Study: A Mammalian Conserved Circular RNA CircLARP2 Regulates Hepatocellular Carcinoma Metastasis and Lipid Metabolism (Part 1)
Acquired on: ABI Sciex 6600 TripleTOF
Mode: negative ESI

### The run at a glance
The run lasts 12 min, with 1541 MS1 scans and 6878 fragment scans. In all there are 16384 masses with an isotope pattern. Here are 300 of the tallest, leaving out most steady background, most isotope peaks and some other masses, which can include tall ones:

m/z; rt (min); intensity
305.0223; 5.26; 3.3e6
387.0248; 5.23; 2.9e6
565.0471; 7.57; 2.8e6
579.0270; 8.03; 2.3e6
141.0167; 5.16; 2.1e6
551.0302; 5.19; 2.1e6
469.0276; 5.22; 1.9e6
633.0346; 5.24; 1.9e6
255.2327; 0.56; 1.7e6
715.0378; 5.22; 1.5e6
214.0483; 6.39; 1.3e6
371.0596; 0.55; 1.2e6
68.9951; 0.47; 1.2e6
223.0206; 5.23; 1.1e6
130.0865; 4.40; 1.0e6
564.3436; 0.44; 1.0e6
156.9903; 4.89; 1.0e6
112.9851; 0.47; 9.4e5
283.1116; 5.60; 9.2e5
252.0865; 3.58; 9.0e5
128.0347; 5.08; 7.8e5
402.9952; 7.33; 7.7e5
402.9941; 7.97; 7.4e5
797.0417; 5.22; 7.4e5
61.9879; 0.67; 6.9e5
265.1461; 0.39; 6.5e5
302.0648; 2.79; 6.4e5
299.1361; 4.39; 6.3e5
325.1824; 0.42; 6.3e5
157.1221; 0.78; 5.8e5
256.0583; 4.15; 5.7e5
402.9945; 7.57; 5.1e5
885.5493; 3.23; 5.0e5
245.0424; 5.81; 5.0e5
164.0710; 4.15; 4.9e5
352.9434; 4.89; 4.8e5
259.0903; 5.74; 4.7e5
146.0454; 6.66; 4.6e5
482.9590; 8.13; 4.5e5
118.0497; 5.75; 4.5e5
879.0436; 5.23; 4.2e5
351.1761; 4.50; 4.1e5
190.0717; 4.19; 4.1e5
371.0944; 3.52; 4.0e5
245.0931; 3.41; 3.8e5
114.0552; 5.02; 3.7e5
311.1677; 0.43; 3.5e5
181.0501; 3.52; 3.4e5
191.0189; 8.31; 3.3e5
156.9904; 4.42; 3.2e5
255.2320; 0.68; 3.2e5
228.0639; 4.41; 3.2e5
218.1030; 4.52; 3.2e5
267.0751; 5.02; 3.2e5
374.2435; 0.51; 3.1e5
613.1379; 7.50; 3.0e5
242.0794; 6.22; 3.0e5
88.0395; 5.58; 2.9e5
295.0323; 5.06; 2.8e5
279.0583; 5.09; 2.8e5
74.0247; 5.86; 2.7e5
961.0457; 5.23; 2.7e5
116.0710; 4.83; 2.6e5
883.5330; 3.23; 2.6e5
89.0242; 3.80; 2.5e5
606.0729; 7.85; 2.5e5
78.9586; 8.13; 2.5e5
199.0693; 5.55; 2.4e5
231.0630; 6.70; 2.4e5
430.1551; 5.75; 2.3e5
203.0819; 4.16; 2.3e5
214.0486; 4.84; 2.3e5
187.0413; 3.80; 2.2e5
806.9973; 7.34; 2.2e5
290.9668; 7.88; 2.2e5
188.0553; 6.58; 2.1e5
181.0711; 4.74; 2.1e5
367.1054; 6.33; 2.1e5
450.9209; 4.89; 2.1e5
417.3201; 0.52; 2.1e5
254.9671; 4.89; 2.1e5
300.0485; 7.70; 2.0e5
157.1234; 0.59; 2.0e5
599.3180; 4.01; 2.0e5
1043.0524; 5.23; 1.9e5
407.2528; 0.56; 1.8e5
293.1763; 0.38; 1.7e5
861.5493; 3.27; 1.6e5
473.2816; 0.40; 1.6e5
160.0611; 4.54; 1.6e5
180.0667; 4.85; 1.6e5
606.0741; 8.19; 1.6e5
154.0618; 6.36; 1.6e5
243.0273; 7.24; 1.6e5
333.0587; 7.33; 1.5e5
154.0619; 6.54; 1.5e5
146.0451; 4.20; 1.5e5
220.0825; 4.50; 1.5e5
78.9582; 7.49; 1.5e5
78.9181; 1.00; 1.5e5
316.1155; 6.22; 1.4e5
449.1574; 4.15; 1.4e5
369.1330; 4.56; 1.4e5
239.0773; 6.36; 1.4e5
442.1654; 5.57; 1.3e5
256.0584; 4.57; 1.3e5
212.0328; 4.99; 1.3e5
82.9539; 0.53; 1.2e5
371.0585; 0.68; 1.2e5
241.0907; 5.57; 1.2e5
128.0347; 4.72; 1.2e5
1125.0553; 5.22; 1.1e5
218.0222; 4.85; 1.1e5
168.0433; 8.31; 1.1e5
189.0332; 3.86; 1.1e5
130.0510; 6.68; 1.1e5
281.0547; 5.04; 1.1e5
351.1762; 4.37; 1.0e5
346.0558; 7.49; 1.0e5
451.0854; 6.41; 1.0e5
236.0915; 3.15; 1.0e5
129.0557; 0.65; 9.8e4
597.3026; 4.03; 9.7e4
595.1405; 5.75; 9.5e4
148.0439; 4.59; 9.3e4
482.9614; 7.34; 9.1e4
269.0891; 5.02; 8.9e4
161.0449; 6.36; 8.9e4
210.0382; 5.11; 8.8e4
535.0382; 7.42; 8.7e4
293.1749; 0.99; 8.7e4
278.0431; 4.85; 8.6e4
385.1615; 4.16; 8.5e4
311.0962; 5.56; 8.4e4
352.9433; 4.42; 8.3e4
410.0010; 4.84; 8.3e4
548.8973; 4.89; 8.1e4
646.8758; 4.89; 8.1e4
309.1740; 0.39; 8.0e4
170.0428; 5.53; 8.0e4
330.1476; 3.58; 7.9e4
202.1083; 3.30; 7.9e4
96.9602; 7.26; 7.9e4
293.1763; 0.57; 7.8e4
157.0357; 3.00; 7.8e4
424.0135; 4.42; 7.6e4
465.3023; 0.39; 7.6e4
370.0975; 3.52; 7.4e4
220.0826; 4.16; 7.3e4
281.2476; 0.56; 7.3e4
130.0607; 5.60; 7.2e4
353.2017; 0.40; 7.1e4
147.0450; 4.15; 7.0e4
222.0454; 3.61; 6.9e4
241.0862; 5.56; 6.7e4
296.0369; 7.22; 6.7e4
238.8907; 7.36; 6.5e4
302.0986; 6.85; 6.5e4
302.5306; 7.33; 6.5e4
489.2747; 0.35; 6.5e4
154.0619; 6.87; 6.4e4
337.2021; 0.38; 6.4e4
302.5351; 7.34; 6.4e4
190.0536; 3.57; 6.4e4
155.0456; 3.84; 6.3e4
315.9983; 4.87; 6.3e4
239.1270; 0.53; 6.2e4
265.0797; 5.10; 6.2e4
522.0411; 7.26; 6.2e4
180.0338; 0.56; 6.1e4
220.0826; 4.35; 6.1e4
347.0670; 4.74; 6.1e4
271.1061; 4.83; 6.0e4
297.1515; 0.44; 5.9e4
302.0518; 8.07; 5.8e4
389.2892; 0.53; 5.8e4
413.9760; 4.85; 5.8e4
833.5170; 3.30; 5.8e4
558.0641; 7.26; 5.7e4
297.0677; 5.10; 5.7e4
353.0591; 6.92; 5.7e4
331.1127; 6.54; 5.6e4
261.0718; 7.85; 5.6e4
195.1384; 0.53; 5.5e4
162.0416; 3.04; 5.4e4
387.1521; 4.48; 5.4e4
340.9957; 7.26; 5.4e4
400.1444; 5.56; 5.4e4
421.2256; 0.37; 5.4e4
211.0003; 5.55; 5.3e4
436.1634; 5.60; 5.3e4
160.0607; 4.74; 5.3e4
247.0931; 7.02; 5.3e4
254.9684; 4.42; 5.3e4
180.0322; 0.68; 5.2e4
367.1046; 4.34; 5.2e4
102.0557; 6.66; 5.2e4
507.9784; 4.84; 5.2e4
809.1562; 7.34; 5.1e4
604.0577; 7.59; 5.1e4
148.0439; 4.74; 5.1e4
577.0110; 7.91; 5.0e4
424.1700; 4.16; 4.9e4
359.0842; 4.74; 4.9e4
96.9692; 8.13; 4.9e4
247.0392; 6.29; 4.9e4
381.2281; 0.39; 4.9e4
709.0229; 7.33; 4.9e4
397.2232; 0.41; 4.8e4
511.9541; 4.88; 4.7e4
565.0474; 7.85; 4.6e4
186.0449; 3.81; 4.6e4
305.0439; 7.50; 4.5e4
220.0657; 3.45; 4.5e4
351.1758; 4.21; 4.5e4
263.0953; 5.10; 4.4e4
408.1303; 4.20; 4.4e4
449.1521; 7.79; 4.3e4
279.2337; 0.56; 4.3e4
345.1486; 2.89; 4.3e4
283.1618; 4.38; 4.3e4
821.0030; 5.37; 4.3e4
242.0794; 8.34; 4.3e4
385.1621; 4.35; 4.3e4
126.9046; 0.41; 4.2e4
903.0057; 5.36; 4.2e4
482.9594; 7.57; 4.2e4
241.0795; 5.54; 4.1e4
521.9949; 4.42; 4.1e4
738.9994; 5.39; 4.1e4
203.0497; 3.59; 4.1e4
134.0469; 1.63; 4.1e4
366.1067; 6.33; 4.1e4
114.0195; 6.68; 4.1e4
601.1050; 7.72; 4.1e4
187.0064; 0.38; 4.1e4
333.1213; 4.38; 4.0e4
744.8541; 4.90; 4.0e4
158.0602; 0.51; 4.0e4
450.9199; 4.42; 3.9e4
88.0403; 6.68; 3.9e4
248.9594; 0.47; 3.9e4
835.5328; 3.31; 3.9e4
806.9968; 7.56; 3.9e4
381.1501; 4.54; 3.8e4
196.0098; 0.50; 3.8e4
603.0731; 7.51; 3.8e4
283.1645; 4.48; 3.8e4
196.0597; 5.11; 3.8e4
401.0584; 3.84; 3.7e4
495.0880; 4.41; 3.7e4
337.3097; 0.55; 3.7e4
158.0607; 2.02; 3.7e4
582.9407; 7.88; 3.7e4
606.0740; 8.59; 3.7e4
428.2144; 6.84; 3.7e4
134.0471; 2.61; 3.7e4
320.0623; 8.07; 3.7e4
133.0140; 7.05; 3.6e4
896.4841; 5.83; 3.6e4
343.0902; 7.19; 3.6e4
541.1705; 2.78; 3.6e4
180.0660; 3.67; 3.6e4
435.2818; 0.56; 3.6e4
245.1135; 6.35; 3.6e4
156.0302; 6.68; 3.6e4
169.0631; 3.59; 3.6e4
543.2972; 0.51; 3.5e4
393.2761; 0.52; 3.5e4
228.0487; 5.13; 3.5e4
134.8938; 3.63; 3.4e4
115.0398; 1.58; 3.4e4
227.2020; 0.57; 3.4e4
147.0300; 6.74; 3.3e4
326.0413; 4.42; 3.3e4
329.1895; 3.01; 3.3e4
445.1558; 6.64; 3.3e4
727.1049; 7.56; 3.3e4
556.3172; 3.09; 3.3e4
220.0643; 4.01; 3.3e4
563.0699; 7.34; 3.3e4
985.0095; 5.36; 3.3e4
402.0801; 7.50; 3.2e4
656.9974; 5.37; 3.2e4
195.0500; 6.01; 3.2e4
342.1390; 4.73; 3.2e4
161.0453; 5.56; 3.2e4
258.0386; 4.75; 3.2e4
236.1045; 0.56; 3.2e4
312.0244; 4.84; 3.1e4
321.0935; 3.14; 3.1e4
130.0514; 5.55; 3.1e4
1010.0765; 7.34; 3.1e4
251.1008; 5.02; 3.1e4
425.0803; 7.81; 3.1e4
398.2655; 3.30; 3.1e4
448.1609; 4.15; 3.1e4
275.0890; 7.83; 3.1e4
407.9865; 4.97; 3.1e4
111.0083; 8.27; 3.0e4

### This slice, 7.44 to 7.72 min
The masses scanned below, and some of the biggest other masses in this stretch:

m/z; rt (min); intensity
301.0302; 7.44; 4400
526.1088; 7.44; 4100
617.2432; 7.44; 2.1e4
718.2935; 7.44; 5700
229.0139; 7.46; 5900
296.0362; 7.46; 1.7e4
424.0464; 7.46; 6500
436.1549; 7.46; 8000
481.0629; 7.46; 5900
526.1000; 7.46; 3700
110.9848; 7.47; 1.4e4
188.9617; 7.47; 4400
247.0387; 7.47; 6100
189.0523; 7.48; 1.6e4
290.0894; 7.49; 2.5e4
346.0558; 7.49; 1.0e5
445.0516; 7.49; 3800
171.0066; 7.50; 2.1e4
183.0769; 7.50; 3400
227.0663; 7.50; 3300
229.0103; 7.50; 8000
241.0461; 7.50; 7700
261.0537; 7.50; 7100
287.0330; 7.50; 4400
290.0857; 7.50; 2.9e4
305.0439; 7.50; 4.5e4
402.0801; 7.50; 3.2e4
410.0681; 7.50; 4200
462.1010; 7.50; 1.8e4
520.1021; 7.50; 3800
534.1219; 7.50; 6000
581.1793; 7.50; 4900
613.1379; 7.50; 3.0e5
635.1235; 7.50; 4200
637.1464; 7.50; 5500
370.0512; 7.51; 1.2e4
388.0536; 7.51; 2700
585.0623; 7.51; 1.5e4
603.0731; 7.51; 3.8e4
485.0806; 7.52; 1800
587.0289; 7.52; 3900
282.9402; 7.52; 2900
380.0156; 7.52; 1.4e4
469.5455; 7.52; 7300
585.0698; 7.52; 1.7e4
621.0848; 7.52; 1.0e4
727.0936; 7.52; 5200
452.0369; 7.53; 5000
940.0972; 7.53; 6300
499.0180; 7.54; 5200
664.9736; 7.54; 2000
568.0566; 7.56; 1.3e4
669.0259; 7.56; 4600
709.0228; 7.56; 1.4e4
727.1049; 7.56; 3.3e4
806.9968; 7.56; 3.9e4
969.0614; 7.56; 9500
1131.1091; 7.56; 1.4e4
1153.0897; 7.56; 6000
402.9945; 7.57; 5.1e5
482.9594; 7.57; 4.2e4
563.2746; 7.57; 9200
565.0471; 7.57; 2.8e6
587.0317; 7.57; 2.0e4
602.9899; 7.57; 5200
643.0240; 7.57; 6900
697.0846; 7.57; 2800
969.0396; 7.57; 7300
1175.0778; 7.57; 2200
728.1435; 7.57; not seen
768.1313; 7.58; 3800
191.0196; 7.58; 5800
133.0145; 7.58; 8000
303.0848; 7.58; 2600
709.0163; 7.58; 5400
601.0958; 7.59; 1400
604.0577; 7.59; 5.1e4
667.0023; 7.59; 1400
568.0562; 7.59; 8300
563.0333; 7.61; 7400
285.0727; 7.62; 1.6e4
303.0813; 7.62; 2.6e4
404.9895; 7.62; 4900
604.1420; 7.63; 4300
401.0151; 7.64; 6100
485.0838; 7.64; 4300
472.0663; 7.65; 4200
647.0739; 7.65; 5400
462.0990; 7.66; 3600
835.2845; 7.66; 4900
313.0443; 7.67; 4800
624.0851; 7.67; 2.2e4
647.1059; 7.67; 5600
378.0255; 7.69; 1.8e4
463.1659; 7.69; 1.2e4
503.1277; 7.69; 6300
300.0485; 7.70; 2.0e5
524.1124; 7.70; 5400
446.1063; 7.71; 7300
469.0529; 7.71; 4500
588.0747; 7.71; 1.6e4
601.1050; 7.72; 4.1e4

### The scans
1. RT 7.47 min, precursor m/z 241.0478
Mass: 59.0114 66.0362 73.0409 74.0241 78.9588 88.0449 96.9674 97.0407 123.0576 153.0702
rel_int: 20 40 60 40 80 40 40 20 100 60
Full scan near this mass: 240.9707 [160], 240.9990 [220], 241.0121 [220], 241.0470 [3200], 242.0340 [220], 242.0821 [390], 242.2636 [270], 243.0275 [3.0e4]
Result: Fragments with one fitting formula: 97.0407 C4H5N2O-, 74.0241 C2H4NO2-, 73.0409 C2H5N2O-, 66.0362 C4H4N-. Often a marker: 74.0241 (glycinate); isomers are possible.

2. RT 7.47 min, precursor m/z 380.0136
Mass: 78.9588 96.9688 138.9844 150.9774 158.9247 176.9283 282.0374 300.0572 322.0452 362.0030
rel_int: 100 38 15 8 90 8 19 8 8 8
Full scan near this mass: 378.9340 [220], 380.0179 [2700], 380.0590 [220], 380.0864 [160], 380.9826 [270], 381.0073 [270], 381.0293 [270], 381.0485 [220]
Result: Assigned ions: 362.0030 C8H14NO11P2-, 282.0374 C8H13NO8P-, 96.9688 H2O4P-, 78.9588 O3P-. Ion C8H16NO12P2-, likely [M-H]- of C8H17NO12P2; structure open. Confidence 0.94. Class: Organooxygen compounds.
Ranked candidates for C8H17NO12P2 [M-H]-: CC(=O)NC1C(O)OC(COP(=O)(O)OP(=O)(O)O)C(O)C1O (in silico), p=14%; CC(=O)NC1C(OP(=O)(O)OP(=O)(O)O)OC(CO)C(O)C1O, p=13%; N-acetyl-glucosamine 1,6-bisphosphate, CC(=O)NC1C(OP(=O)(O)O)OC(COP(=O)(O)O)C(O)C1O, p=4%; CC(=O)NC(C=O)C(OP(=O)(O)OP(=O)(O)O)C(O)C(O)CO, p=4%; not listed, p=65%

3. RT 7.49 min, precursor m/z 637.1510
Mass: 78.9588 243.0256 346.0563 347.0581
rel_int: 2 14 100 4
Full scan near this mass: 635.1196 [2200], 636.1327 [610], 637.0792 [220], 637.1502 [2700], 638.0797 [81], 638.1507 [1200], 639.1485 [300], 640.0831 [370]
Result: Ion C21H30N6O15P-, likely [M-H]- of C21H31N6O15P; structure open. Confidence 0.94.
Ranked candidates for C21H31N6O15P [M-H]-: CC(=O)NC1C(O)CC(OP(=O)(O)OCC2OC(n3cnc4c(N)ncnc43)C(O)C2O)(C(=O)O)OC1C(O)C(O)CO (in silico), p=17%; not listed, p=83%

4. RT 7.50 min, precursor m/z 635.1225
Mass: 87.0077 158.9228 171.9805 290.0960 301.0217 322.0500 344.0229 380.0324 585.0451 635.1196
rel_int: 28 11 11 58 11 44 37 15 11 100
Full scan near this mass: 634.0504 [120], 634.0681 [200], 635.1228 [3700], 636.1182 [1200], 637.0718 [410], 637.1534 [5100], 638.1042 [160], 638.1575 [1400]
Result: Composition C20H29N4NaO16P-; not identified further. Confidence 0.98. Class: Pyrimidine nucleotides. This ion alone may not settle the call.

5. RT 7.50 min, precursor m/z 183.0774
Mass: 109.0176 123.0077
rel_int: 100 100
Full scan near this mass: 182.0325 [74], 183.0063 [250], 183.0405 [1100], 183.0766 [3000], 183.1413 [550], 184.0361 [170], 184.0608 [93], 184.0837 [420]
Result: Ion C8H11N2O3-, likely [M-H]- of C8H12N2O3; structure open. This scan alone may not settle the call. Confidence 0.77.

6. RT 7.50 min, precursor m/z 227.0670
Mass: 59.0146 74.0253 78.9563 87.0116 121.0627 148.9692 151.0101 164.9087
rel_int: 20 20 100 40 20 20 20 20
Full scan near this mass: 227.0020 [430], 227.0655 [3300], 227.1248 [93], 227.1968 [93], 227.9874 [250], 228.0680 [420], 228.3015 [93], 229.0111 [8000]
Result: Fragments with one fitting formula: 74.0253 C2H4NO2-, 59.0146 C2H3O2-. Often a marker: 74.0253 (glycinate); isomers are possible.

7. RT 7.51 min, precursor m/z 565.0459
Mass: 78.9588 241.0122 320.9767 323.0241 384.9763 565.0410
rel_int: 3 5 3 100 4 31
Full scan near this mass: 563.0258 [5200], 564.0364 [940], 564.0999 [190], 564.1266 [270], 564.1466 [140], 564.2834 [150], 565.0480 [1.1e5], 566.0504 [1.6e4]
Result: [M-H]- of Uridine diphosphate glucose (C15H24N2O17P2); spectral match. O=c1ccn(C2OC(COP(=O)(O)OP(=O)(O)OC3OC(CO)C(O)C(O)C3O)C(O)C2O)c(=O)[nH]1 Isomers are not excluded. Compound class: Nucleosides, nucleotides, and analogues > Pyrimidine nucleotides.

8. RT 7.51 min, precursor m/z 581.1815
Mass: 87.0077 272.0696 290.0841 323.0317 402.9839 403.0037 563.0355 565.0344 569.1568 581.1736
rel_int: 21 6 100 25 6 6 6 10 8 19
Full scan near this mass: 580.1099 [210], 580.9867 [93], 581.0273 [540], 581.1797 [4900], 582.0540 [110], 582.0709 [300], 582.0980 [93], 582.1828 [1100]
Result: Tentative composition C22H33N2O16-. Confidence 0.66.

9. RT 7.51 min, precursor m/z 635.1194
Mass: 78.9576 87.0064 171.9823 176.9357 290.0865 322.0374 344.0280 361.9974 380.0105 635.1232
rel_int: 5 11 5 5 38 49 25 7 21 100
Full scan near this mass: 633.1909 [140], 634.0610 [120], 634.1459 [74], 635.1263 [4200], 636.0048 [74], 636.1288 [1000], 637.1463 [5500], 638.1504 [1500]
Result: Composition C20H29N4NaO16P-; not identified further. This ion alone may not settle the call. Confidence 0.92.

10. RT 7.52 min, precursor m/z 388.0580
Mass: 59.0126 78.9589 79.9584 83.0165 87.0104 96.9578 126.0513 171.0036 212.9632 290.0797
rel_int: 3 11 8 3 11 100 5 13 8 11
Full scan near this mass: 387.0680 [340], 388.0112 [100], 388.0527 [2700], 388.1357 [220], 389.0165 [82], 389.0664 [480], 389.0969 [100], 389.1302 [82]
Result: Tentative formulas, best first: C17H14ClF3NO4-, score 0.09. Losses from the precursor: H3PO4 to 290.0797.

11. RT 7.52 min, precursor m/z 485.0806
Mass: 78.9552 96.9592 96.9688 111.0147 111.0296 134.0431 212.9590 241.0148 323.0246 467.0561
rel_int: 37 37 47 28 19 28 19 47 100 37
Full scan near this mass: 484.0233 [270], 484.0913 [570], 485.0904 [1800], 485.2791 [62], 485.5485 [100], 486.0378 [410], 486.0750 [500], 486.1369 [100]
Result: Ion C15H22N2O14P-, likely [M-H]- of C15H23N2O14P; structure open.

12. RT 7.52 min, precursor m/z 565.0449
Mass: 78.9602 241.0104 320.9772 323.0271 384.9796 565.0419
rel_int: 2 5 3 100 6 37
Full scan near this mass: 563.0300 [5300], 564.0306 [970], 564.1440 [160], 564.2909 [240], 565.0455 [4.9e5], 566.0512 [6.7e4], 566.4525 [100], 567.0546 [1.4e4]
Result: [M-H]-, C15H24N2O17P2, O=c1ccn(C2OC(COP(=O)(O)OP(=O)(O)OC3OC(CO)C(O)C(O)C3O)C(O)C2O)c(=O)[nH]1, Uridine diphosphate glucose [level 2] No standard was run, so an isomer is possible.

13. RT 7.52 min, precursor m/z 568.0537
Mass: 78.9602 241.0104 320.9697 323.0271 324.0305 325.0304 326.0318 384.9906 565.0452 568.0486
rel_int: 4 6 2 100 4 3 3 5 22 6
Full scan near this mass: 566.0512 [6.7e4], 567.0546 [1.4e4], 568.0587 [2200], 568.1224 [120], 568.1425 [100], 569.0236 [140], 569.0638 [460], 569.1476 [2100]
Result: Tentative composition C16H20N5O14P2-. This ion alone may not settle the call. Confidence 0.58.

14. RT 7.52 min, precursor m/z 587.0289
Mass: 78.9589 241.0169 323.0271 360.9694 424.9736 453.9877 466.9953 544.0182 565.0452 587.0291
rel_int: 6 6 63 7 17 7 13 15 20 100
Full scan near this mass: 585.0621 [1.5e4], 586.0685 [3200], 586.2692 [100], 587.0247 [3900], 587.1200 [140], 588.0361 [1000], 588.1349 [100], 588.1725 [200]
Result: Composition C15H22N2NaO17P2-; not identified further. This ion alone may not settle the call.

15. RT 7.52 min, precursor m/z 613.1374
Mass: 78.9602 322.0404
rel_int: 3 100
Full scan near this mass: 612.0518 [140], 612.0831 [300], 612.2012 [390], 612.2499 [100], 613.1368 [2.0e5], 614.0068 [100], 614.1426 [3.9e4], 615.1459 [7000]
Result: [M-H]- of C20H31N4O16P, probably CMP-N-acetyl-beta-neuraminate, CC(=O)NC1C(O)CC(OP(=O)(O)OCC2OC(n3ccc(N)nc3=O)C(O)C2O)(C(=O)O)OC1C(O)C(O)CO. Confidence 0.75. Class: Pyrimidine nucleotides.
Ranked candidates for C20H31N4O16P [M-H]-: CMP-N-acetyl-beta-neuraminate, CC(=O)NC1C(O)CC(OP(=O)(O)OCC2OC(n3ccc(N)nc3=O)C(O)C2O)(C(=O)O)OC1C(O)C(O)CO, p=75%; not listed, p=25%

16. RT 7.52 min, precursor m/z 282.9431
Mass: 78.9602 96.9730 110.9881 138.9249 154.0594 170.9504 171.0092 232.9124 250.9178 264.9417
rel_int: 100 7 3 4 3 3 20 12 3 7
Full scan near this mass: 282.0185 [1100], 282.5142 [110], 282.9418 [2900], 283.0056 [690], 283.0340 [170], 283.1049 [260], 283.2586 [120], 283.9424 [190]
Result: Reads as inorganic or metal-containing ion. Confidence 0.80.

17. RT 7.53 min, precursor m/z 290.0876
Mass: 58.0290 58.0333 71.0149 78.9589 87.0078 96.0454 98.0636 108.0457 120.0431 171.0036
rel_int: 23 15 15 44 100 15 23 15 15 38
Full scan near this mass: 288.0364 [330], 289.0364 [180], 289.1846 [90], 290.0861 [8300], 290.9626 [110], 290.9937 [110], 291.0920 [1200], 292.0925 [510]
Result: Ion C11H16NO8-, likely [M-H]- of C11H17NO8; structure open. Confidence 0.95.
Ranked candidates for C11H17NO8 [M-H]-: 5-N-Acetyl-2-deoxy-2,3-didehydro-neuraminic acid, CC(=O)NC1C(O)C=C(C(=O)O)OC1C(O)C(O)CO, p=33%; N-acetyl-2,7-anhydro-alpha-neuraminic acid, CC(=O)NC1C(O)CC2(C(=O)O)OC(C(O)CO)C1O2, p=16%; COC1(C(=O)O)CC(O)C(NC(C)=O)C(C(O)C=O)O1, p=8%; C=C(OC1C(O)C(CO)OC(O)C1NC(C)=O)C(=O)O, p=6%; not listed, p=37%

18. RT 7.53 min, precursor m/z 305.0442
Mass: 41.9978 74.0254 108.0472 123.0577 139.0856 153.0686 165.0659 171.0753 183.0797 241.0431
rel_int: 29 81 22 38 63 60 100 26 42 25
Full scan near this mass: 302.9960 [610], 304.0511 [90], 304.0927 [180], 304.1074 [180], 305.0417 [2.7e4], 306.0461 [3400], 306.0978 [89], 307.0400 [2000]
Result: Tentative composition C10H13N2O7S-. Confidence 0.63.

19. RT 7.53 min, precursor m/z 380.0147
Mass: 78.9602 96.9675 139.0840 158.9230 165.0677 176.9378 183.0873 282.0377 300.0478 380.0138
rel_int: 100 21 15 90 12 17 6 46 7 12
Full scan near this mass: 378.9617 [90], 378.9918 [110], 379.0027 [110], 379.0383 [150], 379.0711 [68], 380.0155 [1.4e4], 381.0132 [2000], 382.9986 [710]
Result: Composition C8H16NO12P2-; not identified further. Confidence 0.98.

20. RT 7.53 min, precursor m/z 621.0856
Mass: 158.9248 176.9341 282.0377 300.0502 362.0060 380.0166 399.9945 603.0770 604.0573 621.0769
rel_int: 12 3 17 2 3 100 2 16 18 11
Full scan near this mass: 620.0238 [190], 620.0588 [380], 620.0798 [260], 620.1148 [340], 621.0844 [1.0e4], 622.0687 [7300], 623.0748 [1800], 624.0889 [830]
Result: Fragments: 604.0573 C17H24N3O17P2-, 603.0770 C17H25N4O16P2-. Tentative composition C17H27N4O17P2-. Confidence 0.66.

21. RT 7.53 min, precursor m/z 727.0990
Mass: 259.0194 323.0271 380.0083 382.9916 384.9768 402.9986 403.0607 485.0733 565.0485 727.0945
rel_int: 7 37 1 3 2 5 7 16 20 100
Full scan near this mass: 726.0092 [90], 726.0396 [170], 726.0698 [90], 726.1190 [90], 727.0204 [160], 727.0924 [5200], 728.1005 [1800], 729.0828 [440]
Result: Tentatively O=c1ccn(C2OC(COP(=O)(O)OP(=O)(O)OC3OC(CO)C(OC4OC(CO)C(O)C(O)C4O)C(O)C3O)C(O)C2O)c(=O)[nH]1 or a related isomer (C21H34N2O22P2, [M-H]-). Confidence 0.52.
Ranked candidates for C21H34N2O22P2 [M-H]-: O=c1ccn(C2OC(COP(=O)(O)OP(=O)(O)OC3OC(CO)C(OC4OC(CO)C(O)C(O)C4O)C(O)C3O)C(O)C2O)c(=O)[nH]1, p=18%; O=c1nc(OC2OC(CO)C(O)C(O)C2O)ccn1C1OC(COP(=O)(O)OP(=O)(O)OC2OC(CO)C(O)C(O)C2O)C(O)C1O (in silico), p=4%; O=c1ccn(C2OC(COP(=O)(OC3OC(CO)C(O)C(O)C3O)OP(=O)(O)OC3OC(CO)C(O)C(O)C3O)C(O)C2O)c(=O)[nH]1 (in silico), p=3%; not listed, p=75%

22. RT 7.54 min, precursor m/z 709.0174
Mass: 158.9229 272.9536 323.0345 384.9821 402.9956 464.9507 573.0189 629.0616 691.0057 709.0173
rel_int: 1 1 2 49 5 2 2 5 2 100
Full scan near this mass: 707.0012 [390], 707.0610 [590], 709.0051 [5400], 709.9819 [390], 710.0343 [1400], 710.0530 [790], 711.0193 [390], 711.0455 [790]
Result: Ion C18H24N4O20P3-, likely [M-H]- of C18H25N4O20P3; structure open. Confidence 0.82.
Ranked candidates for C18H25N4O20P3 [M-H]-: O=c1ccn(C2OC(COP(=O)(O)OP(=O)(O)OP(=O)(O)OCC3OC(n4ccc(=O)[nH]c4=O)C(O)C3O)C(O)C2O)c(=O)[nH]1, p=28%; O=c1ccn(C2OC(COP(=O)(O)OC3C(COP(=O)(O)O)OC(n4ccc(=O)[nH]c4=O)C3O)C(OP(=O)(O)O)C2O)c(=O)[nH]1, p=15%; O=c1ccn(C2OC(COP(=O)(OCC3OC(n4ccc(=O)[nH]c4=O)C(O)C3O)OP(=O)(O)OP(=O)(O)O)C(O)C2O)c(=O)[nH]1, p=10%; O=c1ccn(C2OC(COP(=O)(O)OC3C(CO)OC(n4ccc(=O)[nH]c4=O)C3OP(=O)(O)OP(=O)(O)O)C(O)C2O)c(=O)[nH]1, p=6%; O=c1ccn(C2OC(COP(=O)(O)OP(=O)(O)OC3C(COP(=O)(O)O)OC(n4ccc(=O)[nH]c4=O)C3O)C(O)C2O)c(=O)[nH]1 (in silico), p=4%; not listed, p=37%

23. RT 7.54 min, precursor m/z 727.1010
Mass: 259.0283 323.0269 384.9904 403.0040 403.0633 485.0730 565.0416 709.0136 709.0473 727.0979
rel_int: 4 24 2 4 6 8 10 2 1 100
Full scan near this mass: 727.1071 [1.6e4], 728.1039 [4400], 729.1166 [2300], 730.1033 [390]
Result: Composition C21H33N2O22P2-; not identified further. Confidence 0.93.

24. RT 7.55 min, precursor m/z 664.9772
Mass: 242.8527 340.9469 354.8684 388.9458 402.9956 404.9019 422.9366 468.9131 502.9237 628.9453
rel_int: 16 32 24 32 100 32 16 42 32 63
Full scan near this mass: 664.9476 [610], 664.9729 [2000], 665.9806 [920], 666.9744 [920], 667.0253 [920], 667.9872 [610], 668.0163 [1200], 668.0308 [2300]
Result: Reads as inorganic or metal-containing ion. Confidence 0.65.

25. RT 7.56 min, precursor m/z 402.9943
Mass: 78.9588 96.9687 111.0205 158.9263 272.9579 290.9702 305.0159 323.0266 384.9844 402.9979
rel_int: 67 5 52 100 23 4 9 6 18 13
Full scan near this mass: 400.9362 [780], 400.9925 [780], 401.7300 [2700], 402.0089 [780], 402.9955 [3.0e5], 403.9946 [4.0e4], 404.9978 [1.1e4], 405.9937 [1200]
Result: [M-H]-, C9H14N2O12P2, O=c1ccn(C2OC(COP(=O)(O)OP(=O)(O)O)C(O)C2O)c(=O)[nH]1, Uridine 5'-diphosphate [level 2]

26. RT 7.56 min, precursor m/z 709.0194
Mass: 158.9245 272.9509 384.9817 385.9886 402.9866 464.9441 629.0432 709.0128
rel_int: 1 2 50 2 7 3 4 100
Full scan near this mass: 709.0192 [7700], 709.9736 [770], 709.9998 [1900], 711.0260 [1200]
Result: Ion C18H24N4O20P3-, likely [M-H]- of C18H25N4O20P3; structure open. Confidence 0.83. Class: Pyrimidine nucleotides.
Ranked candidates for C18H25N4O20P3 [M-H]-: O=c1ccn(C2OC(COP(=O)(O)OP(=O)(O)OP(=O)(O)OCC3OC(n4ccc(=O)[nH]c4=O)C(O)C3O)C(O)C2O)c(=O)[nH]1, p=28%; O=c1ccn(C2OC(COP(=O)(O)OC3C(COP(=O)(O)O)OC(n4ccc(=O)[nH]c4=O)C3O)C(OP(=O)(O)O)C2O)c(=O)[nH]1, p=15%; O=c1ccn(C2OC(COP(=O)(OCC3OC(n4ccc(=O)[nH]c4=O)C(O)C3O)OP(=O)(O)OP(=O)(O)O)C(O)C2O)c(=O)[nH]1, p=10%; O=c1ccn(C2OC(COP(=O)(O)OC3C(CO)OC(n4ccc(=O)[nH]c4=O)C3OP(=O)(O)OP(=O)(O)O)C(O)C2O)c(=O)[nH]1, p=6%; O=c1ccn(C2OC(COP(=O)(O)OP(=O)(O)OC3C(COP(=O)(O)O)OC(n4ccc(=O)[nH]c4=O)C3O)C(O)C2O)c(=O)[nH]1 (in silico), p=4%; not listed, p=37%

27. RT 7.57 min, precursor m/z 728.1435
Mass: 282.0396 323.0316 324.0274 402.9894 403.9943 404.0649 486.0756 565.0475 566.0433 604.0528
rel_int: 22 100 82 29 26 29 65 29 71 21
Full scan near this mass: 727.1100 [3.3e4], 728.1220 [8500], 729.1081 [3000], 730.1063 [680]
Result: Tentative formulas, best first: C33H30NO18-, score 0.21.

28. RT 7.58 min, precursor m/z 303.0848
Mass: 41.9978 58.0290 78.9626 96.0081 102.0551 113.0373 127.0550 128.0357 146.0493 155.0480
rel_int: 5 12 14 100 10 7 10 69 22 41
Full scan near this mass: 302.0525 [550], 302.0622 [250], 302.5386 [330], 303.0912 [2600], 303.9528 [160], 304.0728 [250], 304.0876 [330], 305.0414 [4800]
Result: Assigned product ions: 128.0357 C5H6NO3-, 102.0551 C4H8NO2-, 96.0081 C4H2NO2-, 58.0290 C2H4NO-. [M-H]- of C11H16N2O8; probably spaglumic acid, CC(=O)NC(CC(=O)O)C(=O)NC(CCC(=O)O)C(=O)O or a near isomer. Confidence 0.86. Class: Carboxylic acids and derivatives.

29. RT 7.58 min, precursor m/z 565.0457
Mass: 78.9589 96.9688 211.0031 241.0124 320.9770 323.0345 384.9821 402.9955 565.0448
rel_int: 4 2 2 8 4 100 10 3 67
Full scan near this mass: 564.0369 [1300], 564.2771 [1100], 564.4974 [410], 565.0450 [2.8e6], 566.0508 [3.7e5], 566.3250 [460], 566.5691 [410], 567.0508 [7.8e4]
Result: Composition C15H23N2O17P2-; not identified further. Confidence 1.00.

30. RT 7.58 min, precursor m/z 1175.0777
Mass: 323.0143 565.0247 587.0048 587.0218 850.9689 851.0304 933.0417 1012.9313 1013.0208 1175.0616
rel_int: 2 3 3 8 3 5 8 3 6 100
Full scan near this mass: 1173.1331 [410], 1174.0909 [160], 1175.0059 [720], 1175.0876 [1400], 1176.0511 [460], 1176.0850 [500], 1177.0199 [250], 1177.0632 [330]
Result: Losses from the precursor: C6H10O5 to 1013.0208, C12H20O10 to 850.9689.

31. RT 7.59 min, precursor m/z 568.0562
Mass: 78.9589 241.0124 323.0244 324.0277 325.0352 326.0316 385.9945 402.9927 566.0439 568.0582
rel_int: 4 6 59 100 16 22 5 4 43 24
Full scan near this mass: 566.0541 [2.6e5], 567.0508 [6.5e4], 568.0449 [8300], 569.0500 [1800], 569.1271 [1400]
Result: Tentative formulas, best first: C15H23NO20P-, score 0.11.

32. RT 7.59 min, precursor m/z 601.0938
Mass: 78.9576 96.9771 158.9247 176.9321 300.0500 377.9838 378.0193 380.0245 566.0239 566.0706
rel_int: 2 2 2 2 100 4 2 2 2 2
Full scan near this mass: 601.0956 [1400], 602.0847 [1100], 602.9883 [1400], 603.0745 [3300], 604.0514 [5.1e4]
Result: [M+CF3COO]- of C14H26N4O11P2; probably Citicoline, C[N+](C)(C)CCOP(=O)(O)OP(=O)([O-])OCC1OC(n2ccc(N)nc2=O)C(O)C1O or a near isomer. This ion alone may not settle the call. Confidence 0.79.

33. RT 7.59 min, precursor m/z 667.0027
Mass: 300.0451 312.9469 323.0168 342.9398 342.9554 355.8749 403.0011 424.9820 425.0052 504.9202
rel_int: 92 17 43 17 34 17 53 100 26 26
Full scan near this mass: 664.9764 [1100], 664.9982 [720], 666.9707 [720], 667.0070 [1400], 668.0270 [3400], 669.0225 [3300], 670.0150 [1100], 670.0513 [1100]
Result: Reads as inorganic or metal-containing ion. Confidence 0.65.

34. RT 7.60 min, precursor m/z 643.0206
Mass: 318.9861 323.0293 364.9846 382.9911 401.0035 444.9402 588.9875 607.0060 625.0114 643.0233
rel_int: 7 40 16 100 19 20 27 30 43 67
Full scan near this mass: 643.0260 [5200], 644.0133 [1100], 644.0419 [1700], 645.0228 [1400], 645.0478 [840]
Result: Tentative composition C17H22N2NaO19P2-. This ion alone may not settle the call. Confidence 0.72.

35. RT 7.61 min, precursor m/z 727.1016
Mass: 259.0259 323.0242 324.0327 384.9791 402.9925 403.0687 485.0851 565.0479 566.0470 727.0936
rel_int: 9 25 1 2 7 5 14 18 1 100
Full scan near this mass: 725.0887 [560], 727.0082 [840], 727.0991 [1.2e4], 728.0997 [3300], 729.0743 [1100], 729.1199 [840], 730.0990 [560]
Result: Tentatively O=c1ccn(C2OC(COP(=O)(O)OP(=O)(O)OC3OC(CO)C(OC4OC(CO)C(O)C(O)C4O)C(O)C3O)C(O)C2O)c(=O)[nH]1 or a related isomer (C21H34N2O22P2, [M-H]-). Confidence 0.52.
Ranked candidates for C21H34N2O22P2 [M-H]-: O=c1ccn(C2OC(COP(=O)(O)OP(=O)(O)OC3OC(CO)C(OC4OC(CO)C(O)C(O)C4O)C(O)C3O)C(O)C2O)c(=O)[nH]1, p=18%; O=c1nc(OC2OC(CO)C(O)C(O)C2O)ccn1C1OC(COP(=O)(O)OP(=O)(O)OC2OC(CO)C(O)C(O)C2O)C(O)C1O (in silico), p=4%; O=c1ccn(C2OC(COP(=O)(OC3OC(CO)C(O)C(O)C3O)OP(=O)(O)OC3OC(CO)C(O)C(O)C3O)C(O)C2O)c(=O)[nH]1 (in silico), p=3%; not listed, p=75%

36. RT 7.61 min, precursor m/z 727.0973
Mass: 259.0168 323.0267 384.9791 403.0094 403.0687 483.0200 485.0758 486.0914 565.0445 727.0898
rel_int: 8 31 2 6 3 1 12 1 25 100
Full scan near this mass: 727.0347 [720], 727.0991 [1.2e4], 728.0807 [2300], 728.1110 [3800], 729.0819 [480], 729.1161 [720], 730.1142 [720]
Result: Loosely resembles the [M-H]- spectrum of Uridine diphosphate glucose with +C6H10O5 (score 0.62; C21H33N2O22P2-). Losses from the precursor: C6H10O5 to 565.0445.

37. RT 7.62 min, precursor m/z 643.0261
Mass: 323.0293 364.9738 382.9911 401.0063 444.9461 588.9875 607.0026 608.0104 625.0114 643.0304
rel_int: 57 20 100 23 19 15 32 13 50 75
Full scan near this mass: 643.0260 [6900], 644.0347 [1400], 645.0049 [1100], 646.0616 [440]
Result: Losses from the precursor: H2O to 625.0114, 2 H2O to 607.0026.

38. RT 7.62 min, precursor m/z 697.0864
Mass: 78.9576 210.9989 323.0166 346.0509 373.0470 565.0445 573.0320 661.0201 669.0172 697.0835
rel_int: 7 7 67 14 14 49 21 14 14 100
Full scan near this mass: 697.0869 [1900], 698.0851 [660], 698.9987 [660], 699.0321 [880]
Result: Tentative composition C20H31N2O21P2-. This scan alone may not settle the call. Confidence 0.73.

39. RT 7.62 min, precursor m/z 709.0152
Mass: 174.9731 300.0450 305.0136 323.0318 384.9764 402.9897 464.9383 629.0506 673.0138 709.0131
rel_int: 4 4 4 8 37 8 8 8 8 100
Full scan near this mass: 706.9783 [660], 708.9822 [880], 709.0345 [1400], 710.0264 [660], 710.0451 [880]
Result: Ion C18H24N4O20P3-, likely [M-H]- of C18H25N4O20P3; structure open. Confidence 0.76. Class: Pyrimidine nucleotides. This scan alone may not settle the call.
Ranked candidates for C18H25N4O20P3 [M-H]-: O=c1ccn(C2OC(COP(=O)(O)OP(=O)(O)OP(=O)(O)OCC3OC(n4ccc(=O)[nH]c4=O)C(O)C3O)C(O)C2O)c(=O)[nH]1, p=20%; O=c1ccn(C2OC(COP(=O)(O)OC3C(COP(=O)(O)O)OC(n4ccc(=O)[nH]c4=O)C3O)C(OP(=O)(O)O)C2O)c(=O)[nH]1, p=11%; O=c1ccn(C2OC(COP(=O)(OCC3OC(n4ccc(=O)[nH]c4=O)C(O)C3O)OP(=O)(O)OP(=O)(O)O)C(O)C2O)c(=O)[nH]1, p=7%; O=c1ccn(C2OC(COP(=O)(O)OC3C(CO)OC(n4ccc(=O)[nH]c4=O)C3OP(=O)(O)OP(=O)(O)O)C(O)C2O)c(=O)[nH]1, p=4%; O=c1ccn(C2OC(COP(=O)(O)OP(=O)(O)OC3C(COP(=O)(O)O)OC(n4ccc(=O)[nH]c4=O)C3O)C(O)C2O)c(=O)[nH]1 (in silico), p=3%; not listed, p=55%

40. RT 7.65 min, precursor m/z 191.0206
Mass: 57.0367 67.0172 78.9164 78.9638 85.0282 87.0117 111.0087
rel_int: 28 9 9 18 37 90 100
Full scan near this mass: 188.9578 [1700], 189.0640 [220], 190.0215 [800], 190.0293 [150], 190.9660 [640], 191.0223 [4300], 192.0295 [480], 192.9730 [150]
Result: Ion C6H7O7-, likely [M-H]- of C6H8O7; structure open. This scan alone may not settle the call. Confidence 0.88.
Ranked candidates for C6H8O7 [M-H]-: Citric acid, O=C(O)CC(O)(CC(=O)O)C(=O)O, p=28%; 2-(dioxiran-3-ylmethyl)-2-hydroxybutanedioic acid, O=C(O)CC(O)(CC1OO1)C(=O)O, p=3%; not listed, p=69%

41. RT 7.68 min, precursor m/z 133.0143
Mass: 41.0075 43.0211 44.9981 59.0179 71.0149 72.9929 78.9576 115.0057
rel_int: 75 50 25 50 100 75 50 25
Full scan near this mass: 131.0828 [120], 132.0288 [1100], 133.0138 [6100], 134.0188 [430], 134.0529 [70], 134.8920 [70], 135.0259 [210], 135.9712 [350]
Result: Fragment formulas: 72.9929 C2HO3-, 71.0149 C3H3O2-. Composition C4H5O5-; not identified further.

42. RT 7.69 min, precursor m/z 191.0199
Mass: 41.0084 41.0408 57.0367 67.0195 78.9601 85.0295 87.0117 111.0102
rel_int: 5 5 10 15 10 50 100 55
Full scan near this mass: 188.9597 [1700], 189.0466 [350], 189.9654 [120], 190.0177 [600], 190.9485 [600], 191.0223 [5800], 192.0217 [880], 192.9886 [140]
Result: Level 2: Citric acid | C6H8O7 | [M-H]- | O=C(O)CC(O)(CC(=O)O)C(=O)O. Compound class: Organic acids and derivatives / Carboxylic acids and derivatives.

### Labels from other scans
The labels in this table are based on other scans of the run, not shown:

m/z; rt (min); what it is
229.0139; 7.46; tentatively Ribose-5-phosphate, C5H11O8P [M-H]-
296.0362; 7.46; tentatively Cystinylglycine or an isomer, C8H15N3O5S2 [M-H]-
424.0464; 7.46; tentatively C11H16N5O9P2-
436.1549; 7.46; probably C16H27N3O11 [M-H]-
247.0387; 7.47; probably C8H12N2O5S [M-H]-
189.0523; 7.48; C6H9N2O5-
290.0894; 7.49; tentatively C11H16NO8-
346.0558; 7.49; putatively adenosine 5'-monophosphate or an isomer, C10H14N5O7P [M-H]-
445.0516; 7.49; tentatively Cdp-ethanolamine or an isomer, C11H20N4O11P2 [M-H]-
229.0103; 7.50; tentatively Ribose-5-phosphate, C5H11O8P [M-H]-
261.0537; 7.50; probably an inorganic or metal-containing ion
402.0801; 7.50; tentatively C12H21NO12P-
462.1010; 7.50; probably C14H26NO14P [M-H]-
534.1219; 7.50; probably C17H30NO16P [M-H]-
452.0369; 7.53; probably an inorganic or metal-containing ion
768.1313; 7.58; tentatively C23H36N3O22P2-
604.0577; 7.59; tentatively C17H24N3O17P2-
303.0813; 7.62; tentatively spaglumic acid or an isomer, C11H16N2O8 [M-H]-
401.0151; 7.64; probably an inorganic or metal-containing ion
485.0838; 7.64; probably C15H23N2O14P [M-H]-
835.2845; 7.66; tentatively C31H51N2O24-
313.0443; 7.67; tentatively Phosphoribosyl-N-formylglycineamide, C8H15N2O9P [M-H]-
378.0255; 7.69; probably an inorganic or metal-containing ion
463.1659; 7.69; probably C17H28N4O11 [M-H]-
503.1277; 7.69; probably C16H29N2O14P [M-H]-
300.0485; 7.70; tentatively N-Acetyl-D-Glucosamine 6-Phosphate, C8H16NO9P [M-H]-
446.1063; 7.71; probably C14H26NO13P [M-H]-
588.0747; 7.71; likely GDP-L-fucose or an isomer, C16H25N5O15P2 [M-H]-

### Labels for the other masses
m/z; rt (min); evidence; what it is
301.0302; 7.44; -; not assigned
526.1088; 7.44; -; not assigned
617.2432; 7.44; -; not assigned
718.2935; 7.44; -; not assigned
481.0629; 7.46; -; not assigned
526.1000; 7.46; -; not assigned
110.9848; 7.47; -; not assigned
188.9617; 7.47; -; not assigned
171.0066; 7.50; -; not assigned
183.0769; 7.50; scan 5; probably C8H12N2O3 [M-H]-
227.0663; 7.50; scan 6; not assigned
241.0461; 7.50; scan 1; not assigned
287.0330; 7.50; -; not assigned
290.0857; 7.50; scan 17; probably C11H17NO8 [M-H]-
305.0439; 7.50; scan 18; tentatively C10H13N2O7S-
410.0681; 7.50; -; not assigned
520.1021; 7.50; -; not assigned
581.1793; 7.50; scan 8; tentatively C22H33N2O16-
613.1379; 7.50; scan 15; likely CMP-N-acetyl-beta-neuraminate, C20H31N4O16P [M-H]-
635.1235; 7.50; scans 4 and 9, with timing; probably [M+Na-2H]- of the molecule that gives 613.1379 (likely CMP-N-acetyl-beta-neuraminate)
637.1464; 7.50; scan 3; probably C21H31N6O15P [M-H]-
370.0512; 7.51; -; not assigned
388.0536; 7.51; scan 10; not assigned
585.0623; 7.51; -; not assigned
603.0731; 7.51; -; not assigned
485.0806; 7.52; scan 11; probably C15H23N2O14P [M-H]-
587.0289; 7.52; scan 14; probably C15H22N2NaO17P2-
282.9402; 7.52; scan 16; probably an inorganic or metal-containing ion
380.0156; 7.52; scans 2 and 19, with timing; C8H16NO12P2-, probably an in-source fragment of the molecule that gives 621.0848 (tentatively C17H27N4O17P2-)
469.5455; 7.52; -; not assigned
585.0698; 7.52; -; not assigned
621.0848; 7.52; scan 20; tentatively C17H27N4O17P2-
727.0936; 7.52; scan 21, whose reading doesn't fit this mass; not assigned
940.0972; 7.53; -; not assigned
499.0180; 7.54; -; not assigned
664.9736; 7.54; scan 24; probably an inorganic or metal-containing ion
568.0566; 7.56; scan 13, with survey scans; probably an isotope peak of 565.0471, and not the ion that its scan alone suggests
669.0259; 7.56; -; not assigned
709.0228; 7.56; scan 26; probably C18H25N4O20P3 [M-H]-
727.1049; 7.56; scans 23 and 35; tentatively O=c1ccn(C2OC(COP(=O)(O)OP(=O)(O)OC3OC(CO)C(OC4OC(CO)C(O)C(O)C4O)C(O)C3O)C(O)C2O)c(=O)[nH]1 or an isomer, C21H34N2O22P2 [M-H]-
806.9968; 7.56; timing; probably [2M-H]- of the molecule that gives 402.9945 (putatively Uridine 5'-diphosphate)
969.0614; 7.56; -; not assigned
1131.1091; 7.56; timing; probably [2M-H]- of the molecule that gives 565.0471 (putatively Uridine diphosphate glucose or an isomer)
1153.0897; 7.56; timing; probably [2M+Na-2H]- of the molecule that gives 565.0471 (putatively Uridine diphosphate glucose or an isomer)
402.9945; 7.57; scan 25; putatively Uridine 5'-diphosphate, C9H14N2O12P2 [M-H]-
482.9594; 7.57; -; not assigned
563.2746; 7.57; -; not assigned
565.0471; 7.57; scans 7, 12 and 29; putatively Uridine diphosphate glucose or an isomer, C15H24N2O17P2 [M-H]-
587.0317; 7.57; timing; probably [M+Na-2H]- of the molecule that gives 565.0471 (putatively Uridine diphosphate glucose or an isomer)
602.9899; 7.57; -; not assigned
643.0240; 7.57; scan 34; tentatively C17H22N2NaO19P2-
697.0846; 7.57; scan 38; tentatively C20H31N2O21P2-
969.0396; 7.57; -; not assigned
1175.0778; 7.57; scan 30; not assigned
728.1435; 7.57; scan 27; not assigned
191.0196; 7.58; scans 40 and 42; putatively Citric acid, C6H8O7 [M-H]-
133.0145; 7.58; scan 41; probably C4H5O5-
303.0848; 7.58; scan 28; likely spaglumic acid or an isomer, C11H16N2O8 [M-H]-
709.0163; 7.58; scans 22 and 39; probably C18H25N4O20P3 [M-H]-
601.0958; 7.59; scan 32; likely Citicoline or an isomer, C14H26N4O11P2 [M+CF3COO]-
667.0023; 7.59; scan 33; probably an inorganic or metal-containing ion
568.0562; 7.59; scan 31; not assigned
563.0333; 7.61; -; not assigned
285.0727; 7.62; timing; probably [M-H-H2O]- of the molecule that gives 303.0813 (tentatively spaglumic acid or an isomer)
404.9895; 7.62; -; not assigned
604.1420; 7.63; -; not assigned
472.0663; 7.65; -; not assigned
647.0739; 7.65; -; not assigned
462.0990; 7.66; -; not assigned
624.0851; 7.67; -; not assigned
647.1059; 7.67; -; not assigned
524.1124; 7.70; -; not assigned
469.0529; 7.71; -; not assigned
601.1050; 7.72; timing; probably [2M-H]- of the molecule that gives 300.0485 (tentatively N-Acetyl-D-Glucosamine 6-Phosphate)

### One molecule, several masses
- At 7.50 min, 2 masses probably come from one molecule, likely CMP-N-acetyl-beta-neuraminate (C20H31N4O16P): 613.1379 [M-H]- and 635.1235 [M+Na-2H]-.
- At 7.57 min, 4 masses probably come from one molecule, putatively Uridine diphosphate glucose or an isomer (C15H24N2O17P2): 565.0471 [M-H]-, 587.0317 [M+Na-2H]-, 1131.1091 [2M-H]- and 1153.0897 [2M+Na-2H]-.
- At 7.57 min, 2 masses probably come from one molecule, putatively Uridine 5'-diphosphate (C9H14N2O12P2): 402.9945 [M-H]- and 806.9968 [2M-H]-.
- At 7.62 min, 2 masses probably come from one molecule, tentatively spaglumic acid or an isomer (C11H16N2O8): 303.0813 [M-H]- and 285.0727 [M-H-H2O]-.
- At 7.70 min, 2 masses probably come from one molecule, tentatively N-Acetyl-D-Glucosamine 6-Phosphate (C8H16NO9P): 300.0485 [M-H]- and 601.1050 [2M-H]-.